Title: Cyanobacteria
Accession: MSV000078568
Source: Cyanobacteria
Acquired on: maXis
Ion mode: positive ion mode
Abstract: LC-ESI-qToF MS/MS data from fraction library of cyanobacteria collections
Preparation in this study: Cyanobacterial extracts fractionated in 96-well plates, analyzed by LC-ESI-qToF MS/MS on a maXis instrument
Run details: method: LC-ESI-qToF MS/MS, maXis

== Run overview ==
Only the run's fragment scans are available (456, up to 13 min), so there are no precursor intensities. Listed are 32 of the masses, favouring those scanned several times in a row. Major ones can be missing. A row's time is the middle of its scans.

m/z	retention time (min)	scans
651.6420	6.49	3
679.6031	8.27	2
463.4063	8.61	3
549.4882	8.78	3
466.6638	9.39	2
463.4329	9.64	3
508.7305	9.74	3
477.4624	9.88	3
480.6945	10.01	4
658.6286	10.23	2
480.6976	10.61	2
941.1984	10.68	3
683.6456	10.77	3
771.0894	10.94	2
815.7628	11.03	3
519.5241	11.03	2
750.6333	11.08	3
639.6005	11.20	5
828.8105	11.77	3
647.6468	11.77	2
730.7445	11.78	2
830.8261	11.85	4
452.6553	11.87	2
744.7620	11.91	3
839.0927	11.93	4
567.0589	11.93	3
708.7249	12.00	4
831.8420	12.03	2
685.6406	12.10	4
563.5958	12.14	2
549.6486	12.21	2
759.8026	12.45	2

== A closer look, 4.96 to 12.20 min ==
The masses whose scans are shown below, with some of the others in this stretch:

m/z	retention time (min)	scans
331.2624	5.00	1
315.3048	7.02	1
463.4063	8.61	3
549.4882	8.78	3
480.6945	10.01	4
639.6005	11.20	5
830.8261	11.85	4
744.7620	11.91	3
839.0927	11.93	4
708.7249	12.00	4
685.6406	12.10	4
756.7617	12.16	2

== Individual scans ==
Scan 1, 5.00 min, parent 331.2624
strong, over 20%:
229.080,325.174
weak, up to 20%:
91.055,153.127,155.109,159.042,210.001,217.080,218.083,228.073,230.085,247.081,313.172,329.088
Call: Best ion formula, uncertain: C20H36NaO2+. This ion alone may not settle the call. Some main peaks are unassigned, so the spectrum may be mixed.

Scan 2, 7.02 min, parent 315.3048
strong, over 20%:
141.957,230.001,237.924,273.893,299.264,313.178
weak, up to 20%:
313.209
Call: Best ion formula, uncertain: C23H39+. This ion alone may not settle the call.

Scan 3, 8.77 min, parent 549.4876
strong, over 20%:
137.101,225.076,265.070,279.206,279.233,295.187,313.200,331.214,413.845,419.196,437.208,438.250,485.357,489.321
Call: Best ion formula, uncertain: C35H65O4+. This ion alone may not settle the call.

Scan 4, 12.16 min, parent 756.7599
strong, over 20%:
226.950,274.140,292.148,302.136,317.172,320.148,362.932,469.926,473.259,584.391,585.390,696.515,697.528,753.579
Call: Best ion formula, uncertain: C51H98NO2+.

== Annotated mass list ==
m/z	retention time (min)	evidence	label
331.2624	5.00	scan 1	tentatively C20H36NaO2+ (the spectrum may be mixed)
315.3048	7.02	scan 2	tentatively C23H39+
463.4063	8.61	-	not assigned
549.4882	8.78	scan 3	tentatively C35H65O4+
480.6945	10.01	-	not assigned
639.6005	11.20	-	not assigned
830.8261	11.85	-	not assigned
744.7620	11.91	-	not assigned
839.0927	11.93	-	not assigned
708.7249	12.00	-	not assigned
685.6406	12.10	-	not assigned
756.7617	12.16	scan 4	tentatively C51H98NO2+